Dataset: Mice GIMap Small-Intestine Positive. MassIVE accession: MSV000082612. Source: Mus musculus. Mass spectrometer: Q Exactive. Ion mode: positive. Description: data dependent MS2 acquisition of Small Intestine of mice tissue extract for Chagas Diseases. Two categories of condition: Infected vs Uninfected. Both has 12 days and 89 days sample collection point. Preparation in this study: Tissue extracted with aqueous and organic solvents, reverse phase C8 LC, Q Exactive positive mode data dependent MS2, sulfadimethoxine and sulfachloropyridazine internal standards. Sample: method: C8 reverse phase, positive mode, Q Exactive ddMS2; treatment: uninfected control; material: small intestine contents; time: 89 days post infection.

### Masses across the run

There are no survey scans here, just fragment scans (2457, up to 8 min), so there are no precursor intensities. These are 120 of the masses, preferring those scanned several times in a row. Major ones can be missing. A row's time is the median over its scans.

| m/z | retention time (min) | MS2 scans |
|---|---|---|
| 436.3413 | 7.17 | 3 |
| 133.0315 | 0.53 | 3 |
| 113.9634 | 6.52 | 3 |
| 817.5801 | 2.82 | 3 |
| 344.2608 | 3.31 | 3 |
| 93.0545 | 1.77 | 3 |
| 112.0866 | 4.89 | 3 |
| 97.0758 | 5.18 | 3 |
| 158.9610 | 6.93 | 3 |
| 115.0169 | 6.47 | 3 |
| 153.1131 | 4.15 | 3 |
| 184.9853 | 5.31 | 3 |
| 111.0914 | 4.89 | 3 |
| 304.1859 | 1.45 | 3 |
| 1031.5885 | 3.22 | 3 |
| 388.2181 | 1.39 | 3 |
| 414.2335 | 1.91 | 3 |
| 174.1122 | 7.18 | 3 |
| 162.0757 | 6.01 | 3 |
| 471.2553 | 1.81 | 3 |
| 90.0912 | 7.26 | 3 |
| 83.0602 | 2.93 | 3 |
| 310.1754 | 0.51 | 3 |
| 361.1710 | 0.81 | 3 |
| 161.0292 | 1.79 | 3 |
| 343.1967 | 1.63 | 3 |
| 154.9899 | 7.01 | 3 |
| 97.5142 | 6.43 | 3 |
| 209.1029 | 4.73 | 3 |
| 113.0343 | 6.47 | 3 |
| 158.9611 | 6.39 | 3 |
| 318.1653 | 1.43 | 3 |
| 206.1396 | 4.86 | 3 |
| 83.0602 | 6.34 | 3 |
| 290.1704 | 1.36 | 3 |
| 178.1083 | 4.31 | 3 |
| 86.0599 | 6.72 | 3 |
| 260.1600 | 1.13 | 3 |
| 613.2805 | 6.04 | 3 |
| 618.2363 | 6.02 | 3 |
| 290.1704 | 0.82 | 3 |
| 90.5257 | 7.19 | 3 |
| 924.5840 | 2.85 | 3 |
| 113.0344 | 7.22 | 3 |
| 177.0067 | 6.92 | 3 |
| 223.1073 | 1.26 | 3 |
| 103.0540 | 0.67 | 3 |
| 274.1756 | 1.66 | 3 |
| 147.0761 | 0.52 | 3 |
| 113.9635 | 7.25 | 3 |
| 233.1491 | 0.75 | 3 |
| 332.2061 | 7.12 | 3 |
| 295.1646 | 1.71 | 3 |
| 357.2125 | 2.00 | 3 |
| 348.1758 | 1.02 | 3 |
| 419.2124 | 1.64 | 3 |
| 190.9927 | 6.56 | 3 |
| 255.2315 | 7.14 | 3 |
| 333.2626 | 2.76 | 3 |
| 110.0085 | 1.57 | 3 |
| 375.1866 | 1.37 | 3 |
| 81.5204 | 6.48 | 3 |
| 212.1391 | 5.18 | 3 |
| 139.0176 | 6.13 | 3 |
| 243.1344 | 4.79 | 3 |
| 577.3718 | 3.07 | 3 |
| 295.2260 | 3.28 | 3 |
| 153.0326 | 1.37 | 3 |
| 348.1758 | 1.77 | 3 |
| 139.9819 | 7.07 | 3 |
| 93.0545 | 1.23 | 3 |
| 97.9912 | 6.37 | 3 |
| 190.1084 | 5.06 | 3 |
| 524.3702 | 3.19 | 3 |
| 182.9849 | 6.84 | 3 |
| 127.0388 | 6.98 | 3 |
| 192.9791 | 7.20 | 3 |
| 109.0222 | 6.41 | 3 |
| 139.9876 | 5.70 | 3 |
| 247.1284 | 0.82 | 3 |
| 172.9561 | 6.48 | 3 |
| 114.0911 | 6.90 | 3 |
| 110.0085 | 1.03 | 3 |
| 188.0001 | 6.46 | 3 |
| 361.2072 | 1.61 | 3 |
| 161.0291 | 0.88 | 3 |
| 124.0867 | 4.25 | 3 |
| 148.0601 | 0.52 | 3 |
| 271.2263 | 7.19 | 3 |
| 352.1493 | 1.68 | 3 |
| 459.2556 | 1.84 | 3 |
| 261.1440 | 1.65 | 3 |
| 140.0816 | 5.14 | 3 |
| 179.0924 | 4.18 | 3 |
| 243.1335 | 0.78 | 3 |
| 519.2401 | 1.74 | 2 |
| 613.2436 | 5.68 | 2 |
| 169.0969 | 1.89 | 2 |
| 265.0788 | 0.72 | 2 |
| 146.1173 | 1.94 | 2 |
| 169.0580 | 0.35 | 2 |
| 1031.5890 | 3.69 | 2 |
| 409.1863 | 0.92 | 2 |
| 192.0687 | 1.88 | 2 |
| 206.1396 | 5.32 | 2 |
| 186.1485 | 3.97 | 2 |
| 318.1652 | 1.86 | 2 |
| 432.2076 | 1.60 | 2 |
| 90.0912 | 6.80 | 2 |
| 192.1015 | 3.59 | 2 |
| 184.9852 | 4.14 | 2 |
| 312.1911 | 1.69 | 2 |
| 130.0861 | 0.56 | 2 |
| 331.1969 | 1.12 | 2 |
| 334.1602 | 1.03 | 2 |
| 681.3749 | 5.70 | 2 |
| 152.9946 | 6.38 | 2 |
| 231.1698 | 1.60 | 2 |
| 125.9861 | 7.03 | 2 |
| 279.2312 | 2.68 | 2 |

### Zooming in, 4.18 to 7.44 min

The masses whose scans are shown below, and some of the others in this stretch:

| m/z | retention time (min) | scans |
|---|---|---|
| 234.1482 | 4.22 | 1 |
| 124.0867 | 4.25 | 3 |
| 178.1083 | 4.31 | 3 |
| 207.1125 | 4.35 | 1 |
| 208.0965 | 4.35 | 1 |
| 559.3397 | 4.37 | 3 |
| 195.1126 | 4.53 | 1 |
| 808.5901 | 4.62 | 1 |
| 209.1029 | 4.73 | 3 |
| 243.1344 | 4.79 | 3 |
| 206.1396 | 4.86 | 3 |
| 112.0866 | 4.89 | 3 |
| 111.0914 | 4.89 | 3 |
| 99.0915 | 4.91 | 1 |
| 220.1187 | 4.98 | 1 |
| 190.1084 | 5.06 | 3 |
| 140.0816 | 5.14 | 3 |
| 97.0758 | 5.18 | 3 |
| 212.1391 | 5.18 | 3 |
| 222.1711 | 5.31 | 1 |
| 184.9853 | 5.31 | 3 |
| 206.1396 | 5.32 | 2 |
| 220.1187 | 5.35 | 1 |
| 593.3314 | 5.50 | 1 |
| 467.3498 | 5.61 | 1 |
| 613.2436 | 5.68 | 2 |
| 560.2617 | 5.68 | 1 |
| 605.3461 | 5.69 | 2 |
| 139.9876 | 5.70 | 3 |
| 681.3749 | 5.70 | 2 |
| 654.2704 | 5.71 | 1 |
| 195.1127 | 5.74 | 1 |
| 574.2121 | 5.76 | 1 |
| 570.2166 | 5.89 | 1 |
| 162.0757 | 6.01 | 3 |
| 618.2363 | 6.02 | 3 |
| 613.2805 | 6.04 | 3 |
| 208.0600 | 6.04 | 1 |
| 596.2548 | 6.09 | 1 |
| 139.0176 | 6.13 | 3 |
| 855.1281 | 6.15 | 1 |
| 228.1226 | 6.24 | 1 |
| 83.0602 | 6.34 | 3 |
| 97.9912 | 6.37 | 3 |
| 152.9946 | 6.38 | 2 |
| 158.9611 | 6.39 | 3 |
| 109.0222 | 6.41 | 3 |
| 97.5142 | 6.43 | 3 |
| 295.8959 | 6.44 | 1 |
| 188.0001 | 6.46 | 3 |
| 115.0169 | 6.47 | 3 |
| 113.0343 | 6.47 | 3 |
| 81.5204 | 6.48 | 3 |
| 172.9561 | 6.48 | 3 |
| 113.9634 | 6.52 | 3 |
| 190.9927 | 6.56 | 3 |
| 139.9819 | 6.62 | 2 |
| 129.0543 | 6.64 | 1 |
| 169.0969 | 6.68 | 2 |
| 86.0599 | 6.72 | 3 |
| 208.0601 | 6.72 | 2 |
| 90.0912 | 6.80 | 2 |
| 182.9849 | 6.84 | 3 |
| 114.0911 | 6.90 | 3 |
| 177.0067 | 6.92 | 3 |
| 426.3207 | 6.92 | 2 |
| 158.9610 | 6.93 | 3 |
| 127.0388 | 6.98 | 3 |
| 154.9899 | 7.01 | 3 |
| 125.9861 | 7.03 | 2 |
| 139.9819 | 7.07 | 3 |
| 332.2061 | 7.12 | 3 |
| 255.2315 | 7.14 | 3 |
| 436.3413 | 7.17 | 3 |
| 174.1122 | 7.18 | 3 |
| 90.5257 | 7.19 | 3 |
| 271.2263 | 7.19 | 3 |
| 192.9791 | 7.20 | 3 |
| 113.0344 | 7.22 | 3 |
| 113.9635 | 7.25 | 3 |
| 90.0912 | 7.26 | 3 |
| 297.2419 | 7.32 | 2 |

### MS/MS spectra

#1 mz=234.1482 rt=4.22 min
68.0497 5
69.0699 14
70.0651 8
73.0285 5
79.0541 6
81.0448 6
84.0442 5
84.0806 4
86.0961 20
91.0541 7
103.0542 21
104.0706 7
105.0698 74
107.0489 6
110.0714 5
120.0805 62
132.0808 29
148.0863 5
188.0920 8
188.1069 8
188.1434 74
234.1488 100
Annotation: Composition C14H20NO2+; not identified further.
Annotated peaks: 68.0497 C4H6N+; 69.0699 C5H9+; 70.0651 C4H8N+; 73.0285 C3H5O2+; 79.0541 C6H7+; 84.0442 C4H6NO+; 84.0806 C5H10N+; 86.0961 C5H12N+; 91.0541 C7H7+; 103.0542 C8H7+; 104.0706 C4H10NO2+; 105.0698 C8H9+; 107.0489 C7H7O+; 120.0805 C8H10N+; 132.0808 C9H10N+; 188.1069 C12H14NO+ loss of C2H6O; 188.1434 C13H18N+ loss of CH2O2; 234.1488 C14H20NO2+ (precursor)

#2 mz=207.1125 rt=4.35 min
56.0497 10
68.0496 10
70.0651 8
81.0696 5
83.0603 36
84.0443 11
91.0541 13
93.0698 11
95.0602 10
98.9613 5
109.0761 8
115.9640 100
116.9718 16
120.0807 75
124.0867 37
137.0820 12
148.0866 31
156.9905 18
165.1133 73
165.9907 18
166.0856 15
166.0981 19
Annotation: Tentative composition C11H15N2O2+.

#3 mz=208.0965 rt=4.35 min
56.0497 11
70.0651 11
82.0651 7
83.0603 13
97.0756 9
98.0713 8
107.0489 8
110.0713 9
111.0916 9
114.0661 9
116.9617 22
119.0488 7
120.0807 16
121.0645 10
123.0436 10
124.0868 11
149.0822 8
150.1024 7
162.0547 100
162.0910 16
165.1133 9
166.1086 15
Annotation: Composition C11H14NO3+; not identified further.
Candidates, with the chance of each: N-acetylphenylalanine, CC(=O)NC(Cc1ccccc1)C(=O)O as [M+H]+ (0.11); 2-(ethenylamino)-3-(4-hydroxyphenyl)propanoic acid, C=CNC(Cc1ccc(O)cc1)C(=O)O as [M+H]+ (0.11); 2-(1-hydroxyethylamino)-3-(4-hydroxyphenyl)propanoic acid, CC(O)NC(Cc1ccc(O)cc1)C(=O)O as [M+H-H2O]+ (0.05); none of these (0.73)
Annotated peaks: 56.0497 C3H6N+; 70.0651 C4H8N+; 82.0651 C5H8N+; 107.0489 C7H7O+; 119.0488 C8H7O+ loss of C3H7NO2; 120.0807 C8H10N+ loss of C3H4O3; 121.0645 C8H9O+ loss of C3H5NO2; 123.0436 C7H7O2+ loss of C4H7NO; 162.0547 C9H8NO2+ loss of C2H6O; 162.0910 C10H12NO+ loss of CH2O2

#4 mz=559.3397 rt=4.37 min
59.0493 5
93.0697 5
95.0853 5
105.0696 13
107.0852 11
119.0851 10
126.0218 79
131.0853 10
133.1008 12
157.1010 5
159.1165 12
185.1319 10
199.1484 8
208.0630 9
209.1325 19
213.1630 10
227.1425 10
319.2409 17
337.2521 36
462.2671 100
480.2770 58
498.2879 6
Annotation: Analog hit: Taurocholic acid | CC(CCC(=O)NCCS(=O)(=O)O)C1CCC2C3C(O)CC4CC(O)CCC4(C)C3CC(O)C12C | [M+NH4]+ | delta +26.0157 | +C2H2. (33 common, 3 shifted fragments) That gives C28H47NO7S ([M+NH4]+). Likely change: C2H2 more (two carbons and a double bond). The link is tentative.
Annotated peaks: 93.0697 C7H9+; 95.0853 C7H11+; 105.0696 C8H9+; 107.0852 C8H11+; 119.0851 C9H11+; 126.0218 C2H8NO3S+; 131.0853 C10H11+; 133.1008 C10H13+; 157.1010 C12H13+; 159.1165 C12H15+; 185.1319 C14H17+; 199.1484 C15H19+; 208.0630 C7H14NO4S+; 209.1325 C16H17+; 213.1630 C16H21+; 227.1425 C16H19O+; 319.2409 C16H35N2O2S+; 337.2521 C16H37N2O3S+; 462.2671 C26H40NO4S+; 480.2770 C26H42NO5S+; 498.2879 C26H44NO6S+ loss of C2H7NO

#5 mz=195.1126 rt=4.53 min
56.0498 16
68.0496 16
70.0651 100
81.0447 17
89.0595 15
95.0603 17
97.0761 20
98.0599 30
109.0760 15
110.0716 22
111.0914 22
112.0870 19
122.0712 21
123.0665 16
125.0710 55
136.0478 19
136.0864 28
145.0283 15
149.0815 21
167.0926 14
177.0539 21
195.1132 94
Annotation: Tentative composition C10H15N2O2+.
Candidates for C10H14N2O2 [M+H]+, with the chance of each: O=C1C2CCCN2C(=O)C2CCCN12 (0.32); C=CCC1NC(=O)C2CCCN2C1=O (0.04); 3,6-bis(prop-2-enyl)piperazine-2,5-dione, C=CCC1NC(=O)C(CC=C)NC1=O (0.04); none of these (0.60)
Annotated peaks: 56.0498 C3H6N+; 68.0496 C4H6N+; 70.0651 C4H8N+; 81.0447 C4H5N2+; 95.0603 C5H7N2+; 97.0761 C5H9N2+ loss of C5H6O2; 98.0599 C5H8NO+ loss of C5H7NO; 109.0760 C6H9N2+ loss of C4H6O2; 111.0914 C6H11N2+ loss of C4H4O2; 125.0710 C6H9N2O+ loss of C4H6O; 195.1132 C10H15N2O2+ (precursor)

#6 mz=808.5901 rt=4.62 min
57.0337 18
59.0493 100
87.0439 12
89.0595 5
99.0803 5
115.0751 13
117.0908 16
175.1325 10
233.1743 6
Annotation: By mass alone: 117.0908 C6H13O2+, 115.0751 C6H11O2+, 89.0595 C4H9O2+, 87.0439 C4H7O2+, 59.0493 C3H7O+, 57.0337 C3H5O+.

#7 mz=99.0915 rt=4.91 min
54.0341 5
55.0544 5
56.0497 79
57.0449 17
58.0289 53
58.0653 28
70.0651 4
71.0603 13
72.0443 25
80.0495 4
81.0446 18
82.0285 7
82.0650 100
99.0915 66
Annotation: Composition C5H11N2+; not identified further.
Annotated peaks: 54.0341 C3H4N+ loss of C2H7N; 55.0544 C4H7+ loss of CH4N2; 56.0497 C3H6N+ loss of C2H5N; 57.0449 C2H5N2+ loss of C3H6; 58.0653 C3H8N+ loss of C2H3N; 70.0651 C4H8N+ loss of CH3N; 71.0603 C3H7N2+ loss of C2H4; 82.0650 C5H8N+ loss of NH3; 99.0915 C5H11N2+ (precursor)

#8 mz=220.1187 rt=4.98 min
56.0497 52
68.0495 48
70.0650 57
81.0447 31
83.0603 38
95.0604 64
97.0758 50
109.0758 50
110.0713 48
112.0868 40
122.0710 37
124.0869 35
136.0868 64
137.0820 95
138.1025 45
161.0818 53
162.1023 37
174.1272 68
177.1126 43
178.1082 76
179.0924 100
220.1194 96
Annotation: Tentative composition C10H14N5O+.
Annotated peaks: 56.0497 C3H6N+; 68.0495 C4H6N+; 70.0650 C4H8N+; 81.0447 C4H5N2+; 83.0603 C4H7N2+; 95.0604 C5H7N2+; 97.0758 C5H9N2+; 109.0758 C6H9N2+; 110.0713 C5H8N3+; 112.0868 C5H10N3+; 122.0710 C6H8N3+ loss of C4H6N2O; 124.0869 C6H10N3+ loss of C4H4N2O; 136.0868 C7H10N3+ loss of C3H4N2O; 137.0820 C6H9N4+ loss of C4H5NO; 138.1025 C7H12N3+ loss of C3H2N2O; 161.0818 C8H9N4+ loss of C2H5NO; 162.1023 C9H12N3+ loss of CH2N2O; 178.1082 C8H12N5+ loss of C2H2O; 179.0924 C8H11N4O+ loss of C2H3N; 220.1194 C10H14N5O+ (precursor)

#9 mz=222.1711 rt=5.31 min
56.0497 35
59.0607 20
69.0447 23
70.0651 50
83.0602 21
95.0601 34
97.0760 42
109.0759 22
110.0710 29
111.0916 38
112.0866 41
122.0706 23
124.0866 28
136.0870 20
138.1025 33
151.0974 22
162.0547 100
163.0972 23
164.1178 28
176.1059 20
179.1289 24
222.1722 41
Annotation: Likely formula C11H19N5 ([M+H]+, ion C11H20N5+).
Annotated peaks: 56.0497 C3H6N+; 59.0607 C2H7N2+; 69.0447 C3H5N2+; 70.0651 C4H8N+; 83.0602 C4H7N2+; 95.0601 C5H7N2+; 97.0760 C5H9N2+; 109.0759 C6H9N2+; 110.0710 C5H8N3+; 111.0916 C6H11N2+; 112.0866 C5H10N3+; 122.0706 C6H8N3+; 124.0866 C6H10N3+ loss of C5H10N2; 136.0870 C7H10N3+ loss of C4H10N2; 138.1025 C7H12N3+ loss of C4H8N2; 151.0974 C7H11N4+ loss of C4H9N; 163.0972 C8H11N4+ loss of C3H9N; 164.1178 C9H14N3+ loss of C2H6N2; 176.1059 C9H12N4+•; 179.1289 C9H15N4+ loss of C2H5N; 222.1722 C11H20N5+ (precursor)

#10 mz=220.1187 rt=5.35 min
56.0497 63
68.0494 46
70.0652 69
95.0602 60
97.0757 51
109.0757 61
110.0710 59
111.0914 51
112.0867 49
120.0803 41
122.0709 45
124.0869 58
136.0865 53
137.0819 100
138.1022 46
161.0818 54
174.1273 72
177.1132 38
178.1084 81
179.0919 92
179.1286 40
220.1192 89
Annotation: Tentative composition C10H14N5O+.
Annotated peaks: 56.0497 C3H6N+; 68.0494 C4H6N+; 70.0652 C4H8N+; 95.0602 C5H7N2+; 97.0757 C5H9N2+; 109.0757 C6H9N2+; 110.0710 C5H8N3+; 111.0914 C6H11N2+; 112.0867 C5H10N3+; 120.0803 C8H10N+; 122.0709 C6H8N3+ loss of C4H6N2O; 124.0869 C6H10N3+ loss of C4H4N2O; 136.0865 C7H10N3+ loss of C3H4N2O; 137.0819 C6H9N4+ loss of C4H5NO; 138.1022 C7H12N3+ loss of C3H2N2O; 161.0818 C8H9N4+ loss of C2H5NO; 178.1084 C8H12N5+ loss of C2H2O; 179.0919 C8H11N4O+ loss of C2H3N; 220.1192 C10H14N5O+ (precursor)

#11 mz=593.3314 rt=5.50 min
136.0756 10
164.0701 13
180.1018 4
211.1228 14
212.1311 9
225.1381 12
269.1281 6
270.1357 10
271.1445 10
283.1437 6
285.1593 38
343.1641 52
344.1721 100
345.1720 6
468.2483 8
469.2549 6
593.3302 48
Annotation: Likely formula C33H44N4O6 ([M+H]+, ion C33H45N4O6+). Likely class: Tetrapyrroles and derivatives.
Candidates for C33H44N4O6 [M+H]+, with the chance of each: CCC1=C(C)C(CC2=NC(=Cc3[nH]c(CC4NC(=O)C(C)C4CC)c(C)c3CCC(=O)O)C(CCC(=O)O)=C2C)NC1=O (in silico) (0.17); none of these (0.83)
Annotated peaks: 136.0756 C8H10NO+; 164.0701 C9H10NO2+; 180.1018 C10H14NO2+; 211.1228 C14H15N2+; 225.1381 C15H17N2+; 269.1281 C16H17N2O2+; 270.1357 C16H18N2O2+•; 271.1445 C16H19N2O2+; 283.1437 C17H19N2O2+; 285.1593 C17H21N2O2+; 343.1641 C19H23N2O4+; 344.1721 C19H24N2O4+•; 468.2483 C26H34N3O5+; 593.3302 C33H45N4O6+ (precursor)

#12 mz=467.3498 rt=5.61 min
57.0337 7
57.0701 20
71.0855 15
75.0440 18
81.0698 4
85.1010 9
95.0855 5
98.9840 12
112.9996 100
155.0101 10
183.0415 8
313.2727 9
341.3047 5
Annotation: Likely formula C24H51O6P ([M+H]+, ion C24H52O6P+). Likely class: Glycerophospholipids.
Candidates for C24H51O6P [M+H]+, with the chance of each: CCCCCCCCCCCCCCCCCCCCOCC(O)COP(=O)(O)OC (in silico) (0.16); COP(=O)(O)OCC(O)COCCC(C)CCCC(C)CCCC(C)CCCC(C)C (in silico) (0.06); none of these (0.78)
Annotated peaks: 57.0337 C3H5O+; 57.0701 C4H9+; 71.0855 C5H11+; 75.0440 C3H7O2+; 81.0698 C6H9+; 85.1010 C6H13+; 95.0855 C7H11+; 98.9840 H4O4P+; 112.9996 CH6O4P+; 155.0101 C3H8O5P+; 183.0415 C5H12O5P+; 313.2727 C19H37O3+; 341.3047 C21H41O3+

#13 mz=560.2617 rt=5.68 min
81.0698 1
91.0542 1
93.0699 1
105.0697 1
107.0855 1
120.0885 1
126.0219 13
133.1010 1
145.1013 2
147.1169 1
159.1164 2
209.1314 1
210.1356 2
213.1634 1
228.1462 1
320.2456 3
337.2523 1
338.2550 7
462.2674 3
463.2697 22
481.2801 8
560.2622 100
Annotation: By mass alone: 159.1164 C12H15+, 147.1169 C11H15+, 145.1013 C11H13+, 107.0855 C8H11+, 105.0697 C8H9+, 93.0699 C7H9+, 81.0698 C6H9+.

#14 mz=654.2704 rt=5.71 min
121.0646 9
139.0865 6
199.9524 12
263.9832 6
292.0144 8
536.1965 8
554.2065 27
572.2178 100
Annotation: By mass alone: 139.0865 C7H11N2O+, 121.0646 C8H9O+.

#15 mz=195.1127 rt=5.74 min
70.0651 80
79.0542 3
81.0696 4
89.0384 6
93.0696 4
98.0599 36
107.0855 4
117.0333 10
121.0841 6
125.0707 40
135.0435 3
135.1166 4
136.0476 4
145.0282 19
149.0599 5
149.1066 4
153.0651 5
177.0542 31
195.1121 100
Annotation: Composition C10H15N2O2+; not identified further.
Candidates for C10H14N2O2 [M+H]+, with the chance of each: O=C1C2CCCN2C(=O)C2CCCN12 (0.28); C=CCC1NC(=O)C2CCCN2C1=O (0.08); 3,6-bis(prop-2-enyl)piperazine-2,5-dione, C=CCC1NC(=O)C(CC=C)NC1=O (0.04); none of these (0.60)
Annotated peaks: 70.0651 C4H8N+; 79.0542 C6H7+; 81.0696 C6H9+; 89.0384 C7H5+; 93.0696 C7H9+; 98.0599 C5H8NO+ loss of C5H7NO; 107.0855 C8H11+ loss of C2H4N2O2; 117.0333 C8H5O+; 125.0707 C6H9N2O+ loss of C4H6O; 135.0435 C8H7O2+ loss of C2H8N2; 149.0599 C9H9O2+ loss of CH6N2; 149.1066 C9H13N2+ loss of CH2O2; 153.0651 C7H9N2O2+ loss of C3H6; 195.1121 C10H15N2O2+ (precursor)

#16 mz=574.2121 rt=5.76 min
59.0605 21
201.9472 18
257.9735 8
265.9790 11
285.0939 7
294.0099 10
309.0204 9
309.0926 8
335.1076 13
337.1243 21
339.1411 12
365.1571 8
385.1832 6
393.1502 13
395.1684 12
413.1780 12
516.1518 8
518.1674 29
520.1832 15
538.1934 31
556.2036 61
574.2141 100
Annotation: By mass alone: 59.0605 C2H7N2+.

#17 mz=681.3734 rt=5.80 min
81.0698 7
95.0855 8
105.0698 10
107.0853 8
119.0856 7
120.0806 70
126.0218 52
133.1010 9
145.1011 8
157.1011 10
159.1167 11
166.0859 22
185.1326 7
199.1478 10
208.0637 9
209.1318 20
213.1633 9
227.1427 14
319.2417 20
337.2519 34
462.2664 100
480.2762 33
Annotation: By mass alone: 159.1167 C12H15+, 157.1011 C12H13+, 145.1011 C11H13+, 133.1010 C10H13+, 120.0806 C8H10N+, 119.0856 C9H11+, 107.0853 C8H11+, 105.0698 C8H9+, 95.0855 C7H11+, 81.0698 C6H9+.

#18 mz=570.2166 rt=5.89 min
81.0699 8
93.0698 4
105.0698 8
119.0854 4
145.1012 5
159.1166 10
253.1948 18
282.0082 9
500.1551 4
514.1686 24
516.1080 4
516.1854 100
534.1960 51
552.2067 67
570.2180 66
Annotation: Precursor ion composition C26H36NO13+; no structure assigned.
Annotated peaks: 81.0699 C6H9+; 93.0698 C7H9+; 105.0698 C8H9+; 119.0854 C9H11+; 145.1012 C11H13+; 159.1166 C12H15+; 253.1948 C19H25+; 282.0082 C7H8NO11+; 500.1551 C25H26NO10+; 516.1854 C26H30NO10+ loss of 3 H2O; 534.1960 C26H32NO11+ loss of 2 H2O; 552.2067 C26H34NO12+ loss of H2O; 570.2180 C26H36NO13+ (precursor)

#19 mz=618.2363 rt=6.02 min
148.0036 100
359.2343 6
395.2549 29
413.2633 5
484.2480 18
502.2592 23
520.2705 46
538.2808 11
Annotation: [M+Na]+ of C26H45NO10S2; a weak lead is 3-Sulfocholyltaurine, CC(CCC(=O)NCCS(=O)(=O)O)C1CCC2C3C(O)CC4CC(OS(=O)(=O)O)CCC4(C)C3CC(O)C12C or something close to it. Likely class: Steroids and steroid derivatives.
Candidates for C26H45NO10S2 [M+Na]+, with the chance of each: 3-Sulfocholyltaurine, CC(CCC(=O)NCCS(=O)(=O)O)C1CCC2C3C(O)CC4CC(OS(=O)(=O)O)CCC4(C)C3CC(O)C12C (0.14); CC(CCC(=O)NCCS(=O)(=O)O)C1CCC2C3C(OS(=O)(=O)O)CC4CC(O)CCC4(C)C3CC(O)C12C (0.09); CC(CCC(=O)NCCS(=O)(=O)O)C1CCC2C3C(OS(=O)(=O)O)C(O)C4CC(O)CCC4(C)C3CCC12C (0.07); none of these (0.70)
Annotated peaks: 484.2480 C25H40O7S+•; 502.2592 C25H42O8S+•; 520.2705 C26H43NNaO6S+ loss of H2O4S; 538.2808 C26H45NNaO7S+ loss of SO3

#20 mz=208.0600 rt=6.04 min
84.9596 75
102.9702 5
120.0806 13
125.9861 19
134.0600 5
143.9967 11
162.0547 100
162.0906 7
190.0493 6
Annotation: Likely formula C10H9NO4 ([M+H]+, ion C10H10NO4+).
Candidates for C10H9NO4 [M+H]+, with the chance of each: 2-(6-hydroxy-2-oxo-1,3-dihydroindol-3-yl)acetic acid, O=C(O)CC1C(=O)Nc2cc(O)ccc21 (0.09); 2-(7-hydroxy-2-oxo-1,3-dihydroindol-3-yl)acetic acid, O=C(O)CC1C(=O)Nc2c(O)cccc21 (0.06); 2-(5-hydroxy-2-oxo-1,3-dihydroindol-3-yl)acetic acid, O=C(O)CC1C(=O)Nc2ccc(O)cc21 (in silico) (0.04); 2-(5,6-dihydroxy-1H-indol-3-yl)acetic acid, O=C(O)Cc1c[nH]c2cc(O)c(O)cc12 (0.03); none of these (0.78)
Annotated peaks: 120.0806 C8H10N+ loss of C2O4; 134.0600 C8H8NO+ loss of C2H2O3; 162.0547 C9H8NO2+ loss of CH2O2; 190.0493 C10H8NO3+ loss of H2O

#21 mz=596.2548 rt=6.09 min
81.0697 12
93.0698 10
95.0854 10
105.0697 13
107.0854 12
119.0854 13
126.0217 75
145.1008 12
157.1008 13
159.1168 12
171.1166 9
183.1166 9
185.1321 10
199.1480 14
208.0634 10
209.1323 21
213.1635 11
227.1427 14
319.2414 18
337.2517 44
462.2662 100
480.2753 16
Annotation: Elutes with scan 19, and the two masses fit one molecule, C26H45NO10S2, as [M+Na]+ there and [M+H]+ here. So this ion is probably C26H46NO10S2+.
Annotated peaks: 81.0697 C6H9+; 93.0698 C7H9+; 95.0854 C7H11+; 105.0697 C8H9+; 107.0854 C8H11+; 119.0854 C9H11+; 126.0217 C2H8NO3S+; 145.1008 C11H13+; 157.1008 C12H13+; 159.1168 C12H15+; 171.1166 C13H15+; 183.1166 C14H15+; 185.1321 C14H17+; 199.1480 C15H19+; 208.0634 C7H14NO4S+; 209.1323 C16H17+; 213.1635 C16H21+; 227.1427 C16H19O+; 319.2414 C24H31+; 337.2517 C24H33O+

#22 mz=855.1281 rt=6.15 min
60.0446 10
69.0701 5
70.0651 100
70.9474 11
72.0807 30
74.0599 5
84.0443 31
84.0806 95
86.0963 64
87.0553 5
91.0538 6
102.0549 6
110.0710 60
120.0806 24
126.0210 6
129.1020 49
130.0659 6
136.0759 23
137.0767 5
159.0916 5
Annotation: By mass alone: 136.0759 C8H10NO+, 129.1020 C6H13N2O+, 120.0806 C8H10N+, 110.0710 C5H8N3+, 102.0549 C4H8NO2+, 91.0538 C7H7+, 87.0553 C3H7N2O+, 86.0963 C5H12N+, 84.0806 C5H10N+, 84.0443 C4H6NO+, 74.0599 C3H8NO+, 72.0807 C4H10N+, 70.0651 C4H8N+, 60.0446 C2H6NO+.

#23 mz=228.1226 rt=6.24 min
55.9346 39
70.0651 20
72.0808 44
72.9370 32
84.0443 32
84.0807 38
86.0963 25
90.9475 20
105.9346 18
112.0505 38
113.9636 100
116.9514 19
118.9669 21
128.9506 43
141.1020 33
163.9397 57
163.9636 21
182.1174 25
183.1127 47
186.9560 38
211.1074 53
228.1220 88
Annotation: Tentative composition C11H18NO4+. This spectrum alone may not be enough to confirm it. Some main peaks are unassigned, so the spectrum may be mixed.

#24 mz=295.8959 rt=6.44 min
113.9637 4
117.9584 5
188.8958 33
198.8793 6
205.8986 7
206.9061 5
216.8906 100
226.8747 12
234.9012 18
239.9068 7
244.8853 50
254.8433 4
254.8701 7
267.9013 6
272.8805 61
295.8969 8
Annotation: Likely inorganic or metal-containing ion.

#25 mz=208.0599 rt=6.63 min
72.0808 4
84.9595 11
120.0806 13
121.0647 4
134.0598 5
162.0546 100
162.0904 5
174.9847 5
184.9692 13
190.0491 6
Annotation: Likely formula C10H9NO4 ([M+H]+, ion C10H10NO4+).
Candidates for C10H9NO4 [M+H]+, with the chance of each: 2-(6-hydroxy-2-oxo-1,3-dihydroindol-3-yl)acetic acid, O=C(O)CC1C(=O)Nc2cc(O)ccc21 (0.15); 2-(5-hydroxy-2-oxo-1,3-dihydroindol-3-yl)acetic acid, O=C(O)CC1C(=O)Nc2ccc(O)cc21 (in silico) (0.07); 2-(7-hydroxy-2-oxo-1,3-dihydroindol-3-yl)acetic acid, O=C(O)CC1C(=O)Nc2c(O)cccc21 (0.04); none of these (0.74)
Annotated peaks: 120.0806 C8H10N+ loss of C2O4; 121.0647 C8H9O+ loss of C2HNO3; 134.0598 C8H8NO+ loss of C2H2O3; 162.0546 C9H8NO2+ loss of CH2O2; 190.0491 C10H8NO3+ loss of H2O

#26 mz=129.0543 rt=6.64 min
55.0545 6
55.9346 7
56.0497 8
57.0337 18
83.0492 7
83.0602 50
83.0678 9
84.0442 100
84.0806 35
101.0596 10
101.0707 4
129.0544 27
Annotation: By mass alone: 101.0596 C5H9O2+, 84.0442 C4H6NO+, 83.0602 C4H7N2+, 83.0492 C5H7O+, 57.0337 C3H5O+, 56.0497 C3H6N+, 55.0545 C4H7+.

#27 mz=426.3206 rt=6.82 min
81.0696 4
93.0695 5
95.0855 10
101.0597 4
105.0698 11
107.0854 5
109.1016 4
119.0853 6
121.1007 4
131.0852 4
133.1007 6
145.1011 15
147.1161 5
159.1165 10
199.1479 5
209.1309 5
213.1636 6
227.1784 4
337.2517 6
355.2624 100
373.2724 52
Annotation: [M+NH4]+, C24H40O5, CC(CCC(=O)O)C1CCC2C3C(O)CC4CC(O)CCC4(C)C3CC(O)C12C, cholic acid [level 2]. Belongs to Lipids and lipid-like molecules > Steroids and steroid derivatives.
Annotated peaks: 81.0696 C6H9+; 93.0695 C7H9+; 95.0855 C7H11+; 101.0597 C5H9O2+ (*C(C)CCC(=O)O); 105.0698 C8H9+; 107.0854 C8H11+; 109.1016 C8H13+; 119.0853 C9H11+; 121.1007 C9H13+; 131.0852 C10H11+; 133.1007 C10H13+; 145.1011 C11H13+; 147.1161 C11H15+; 159.1165 C12H15+; 199.1479 C15H19+; 213.1636 C16H21+; 227.1784 C17H23+; 337.2517 C24H33O+; 355.2624 C24H35O2+; 373.2724 C24H37O3+ loss of 2 H2O + NH3

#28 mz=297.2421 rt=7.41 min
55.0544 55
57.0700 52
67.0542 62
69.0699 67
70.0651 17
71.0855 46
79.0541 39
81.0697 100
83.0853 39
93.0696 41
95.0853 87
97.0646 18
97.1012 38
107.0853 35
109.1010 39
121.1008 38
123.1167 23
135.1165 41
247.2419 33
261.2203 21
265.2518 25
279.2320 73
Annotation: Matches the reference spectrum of FA 18:2;O: C18H32O3, ion [M+H]+. (fatty acid).
Annotated peaks: 55.0544 C4H7+; 57.0700 C4H9+; 67.0542 C5H7+; 69.0699 C5H9+; 71.0855 C5H11+; 79.0541 C6H7+; 81.0697 C6H9+; 83.0853 C6H11+; 93.0696 C7H9+; 95.0853 C7H11+; 97.0646 C6H9O+; 97.1012 C7H13+; 107.0853 C8H11+; 109.1010 C8H13+; 121.1008 C9H13+; 123.1167 C9H15+; 135.1165 C10H15+; 261.2203 C18H29O+ loss of 2 H2O; 279.2320 C18H31O2+ loss of H2O

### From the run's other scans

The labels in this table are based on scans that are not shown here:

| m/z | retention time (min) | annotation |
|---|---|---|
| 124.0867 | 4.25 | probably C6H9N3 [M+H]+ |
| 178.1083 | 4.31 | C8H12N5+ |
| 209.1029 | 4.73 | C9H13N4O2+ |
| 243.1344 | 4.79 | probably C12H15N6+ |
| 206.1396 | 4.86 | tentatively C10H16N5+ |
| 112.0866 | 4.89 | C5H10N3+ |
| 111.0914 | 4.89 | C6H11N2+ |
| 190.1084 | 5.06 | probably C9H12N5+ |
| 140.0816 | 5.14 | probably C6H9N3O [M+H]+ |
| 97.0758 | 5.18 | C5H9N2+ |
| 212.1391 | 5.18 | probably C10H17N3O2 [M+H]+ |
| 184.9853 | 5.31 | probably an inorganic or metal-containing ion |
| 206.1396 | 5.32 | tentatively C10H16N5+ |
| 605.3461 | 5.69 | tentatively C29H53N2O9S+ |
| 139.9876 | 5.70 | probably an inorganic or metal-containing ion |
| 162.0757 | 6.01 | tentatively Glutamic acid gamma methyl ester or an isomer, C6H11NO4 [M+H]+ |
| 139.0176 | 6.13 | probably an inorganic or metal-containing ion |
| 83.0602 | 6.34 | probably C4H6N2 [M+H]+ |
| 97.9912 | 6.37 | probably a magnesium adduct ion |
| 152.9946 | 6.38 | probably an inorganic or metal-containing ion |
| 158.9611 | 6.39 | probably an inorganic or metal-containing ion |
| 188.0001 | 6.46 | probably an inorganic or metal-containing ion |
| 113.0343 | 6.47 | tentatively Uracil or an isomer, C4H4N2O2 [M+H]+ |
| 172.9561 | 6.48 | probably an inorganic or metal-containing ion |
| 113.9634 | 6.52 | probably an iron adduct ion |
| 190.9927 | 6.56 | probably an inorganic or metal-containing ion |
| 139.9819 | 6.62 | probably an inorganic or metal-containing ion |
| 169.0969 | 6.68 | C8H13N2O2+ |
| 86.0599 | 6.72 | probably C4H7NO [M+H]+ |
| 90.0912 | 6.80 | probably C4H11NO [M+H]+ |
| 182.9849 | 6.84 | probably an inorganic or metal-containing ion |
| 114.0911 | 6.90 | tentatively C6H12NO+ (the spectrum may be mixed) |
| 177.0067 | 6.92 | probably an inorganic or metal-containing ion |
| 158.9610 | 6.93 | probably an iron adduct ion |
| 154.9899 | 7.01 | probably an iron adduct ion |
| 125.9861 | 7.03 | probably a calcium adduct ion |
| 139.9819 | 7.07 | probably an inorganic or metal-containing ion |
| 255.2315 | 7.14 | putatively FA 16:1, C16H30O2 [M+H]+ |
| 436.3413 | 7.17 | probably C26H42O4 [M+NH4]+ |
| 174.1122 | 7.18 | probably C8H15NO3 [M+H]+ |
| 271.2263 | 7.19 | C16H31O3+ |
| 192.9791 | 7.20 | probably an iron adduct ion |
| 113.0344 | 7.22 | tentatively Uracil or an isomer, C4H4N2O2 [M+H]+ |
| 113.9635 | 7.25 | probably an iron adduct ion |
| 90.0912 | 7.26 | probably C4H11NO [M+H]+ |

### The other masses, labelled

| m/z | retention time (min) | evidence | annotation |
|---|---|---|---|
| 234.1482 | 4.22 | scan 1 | C14H20NO2+ |
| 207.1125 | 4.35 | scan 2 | tentatively C11H15N2O2+ |
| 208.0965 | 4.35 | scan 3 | C11H14NO3+ |
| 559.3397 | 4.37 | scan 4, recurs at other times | probably C28H47NO7S [M+NH4]+ (perhaps background, or a peak's tail) |
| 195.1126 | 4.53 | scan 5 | tentatively C10H15N2O2+ |
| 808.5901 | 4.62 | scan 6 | unknown |
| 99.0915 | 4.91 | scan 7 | C5H11N2+ |
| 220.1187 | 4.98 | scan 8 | tentatively C10H14N5O+ |
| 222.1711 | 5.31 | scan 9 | probably C11H19N5 [M+H]+ |
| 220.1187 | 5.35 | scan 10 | tentatively C10H14N5O+ |
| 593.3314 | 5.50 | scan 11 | probably C33H44N4O6 [M+H]+ |
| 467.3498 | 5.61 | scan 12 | probably C24H51O6P [M+H]+ |
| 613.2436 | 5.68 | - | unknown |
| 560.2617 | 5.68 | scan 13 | unknown |
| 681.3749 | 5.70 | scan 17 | unknown |
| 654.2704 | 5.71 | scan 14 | unknown |
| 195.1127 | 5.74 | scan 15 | C10H15N2O2+ |
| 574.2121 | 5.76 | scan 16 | unknown |
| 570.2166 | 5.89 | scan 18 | C26H36NO13+ |
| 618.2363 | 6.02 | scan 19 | tentatively 3-Sulfocholyltaurine or an isomer, C26H45NO10S2 [M+Na]+ |
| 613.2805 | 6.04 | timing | probably [M+NH4]+ of the molecule that gives 618.2363 (tentatively 3-Sulfocholyltaurine or an isomer) |
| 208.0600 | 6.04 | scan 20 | probably C10H9NO4 [M+H]+ |
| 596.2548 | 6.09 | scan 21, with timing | probably [M+H]+ of the molecule that gives 618.2363 (tentatively 3-Sulfocholyltaurine or an isomer) |
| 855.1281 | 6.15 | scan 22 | unknown |
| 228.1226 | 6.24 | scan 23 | tentatively C11H18NO4+ (the spectrum may be mixed) |
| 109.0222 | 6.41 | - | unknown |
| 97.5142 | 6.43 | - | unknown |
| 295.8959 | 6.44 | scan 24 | probably an inorganic or metal-containing ion |
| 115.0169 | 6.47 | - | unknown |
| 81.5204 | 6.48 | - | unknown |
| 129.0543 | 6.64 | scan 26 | unknown |
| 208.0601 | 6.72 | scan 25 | probably C10H9NO4 [M+H]+ |
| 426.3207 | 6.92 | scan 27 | putatively cholic acid, C24H40O5 [M+NH4]+ |
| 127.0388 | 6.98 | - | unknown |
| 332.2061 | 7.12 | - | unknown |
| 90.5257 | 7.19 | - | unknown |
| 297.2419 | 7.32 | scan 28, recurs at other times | putatively FA 18:2;O, C18H32O3 [M+H]+ (perhaps background, or a peak's tail) |

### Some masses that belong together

- At 6.02 min, 3 masses probably come from one molecule, tentatively 3-Sulfocholyltaurine or an isomer (C26H45NO10S2): 618.2363 [M+Na]+, 596.2548 [M+H]+ and 613.2805 [M+NH4]+.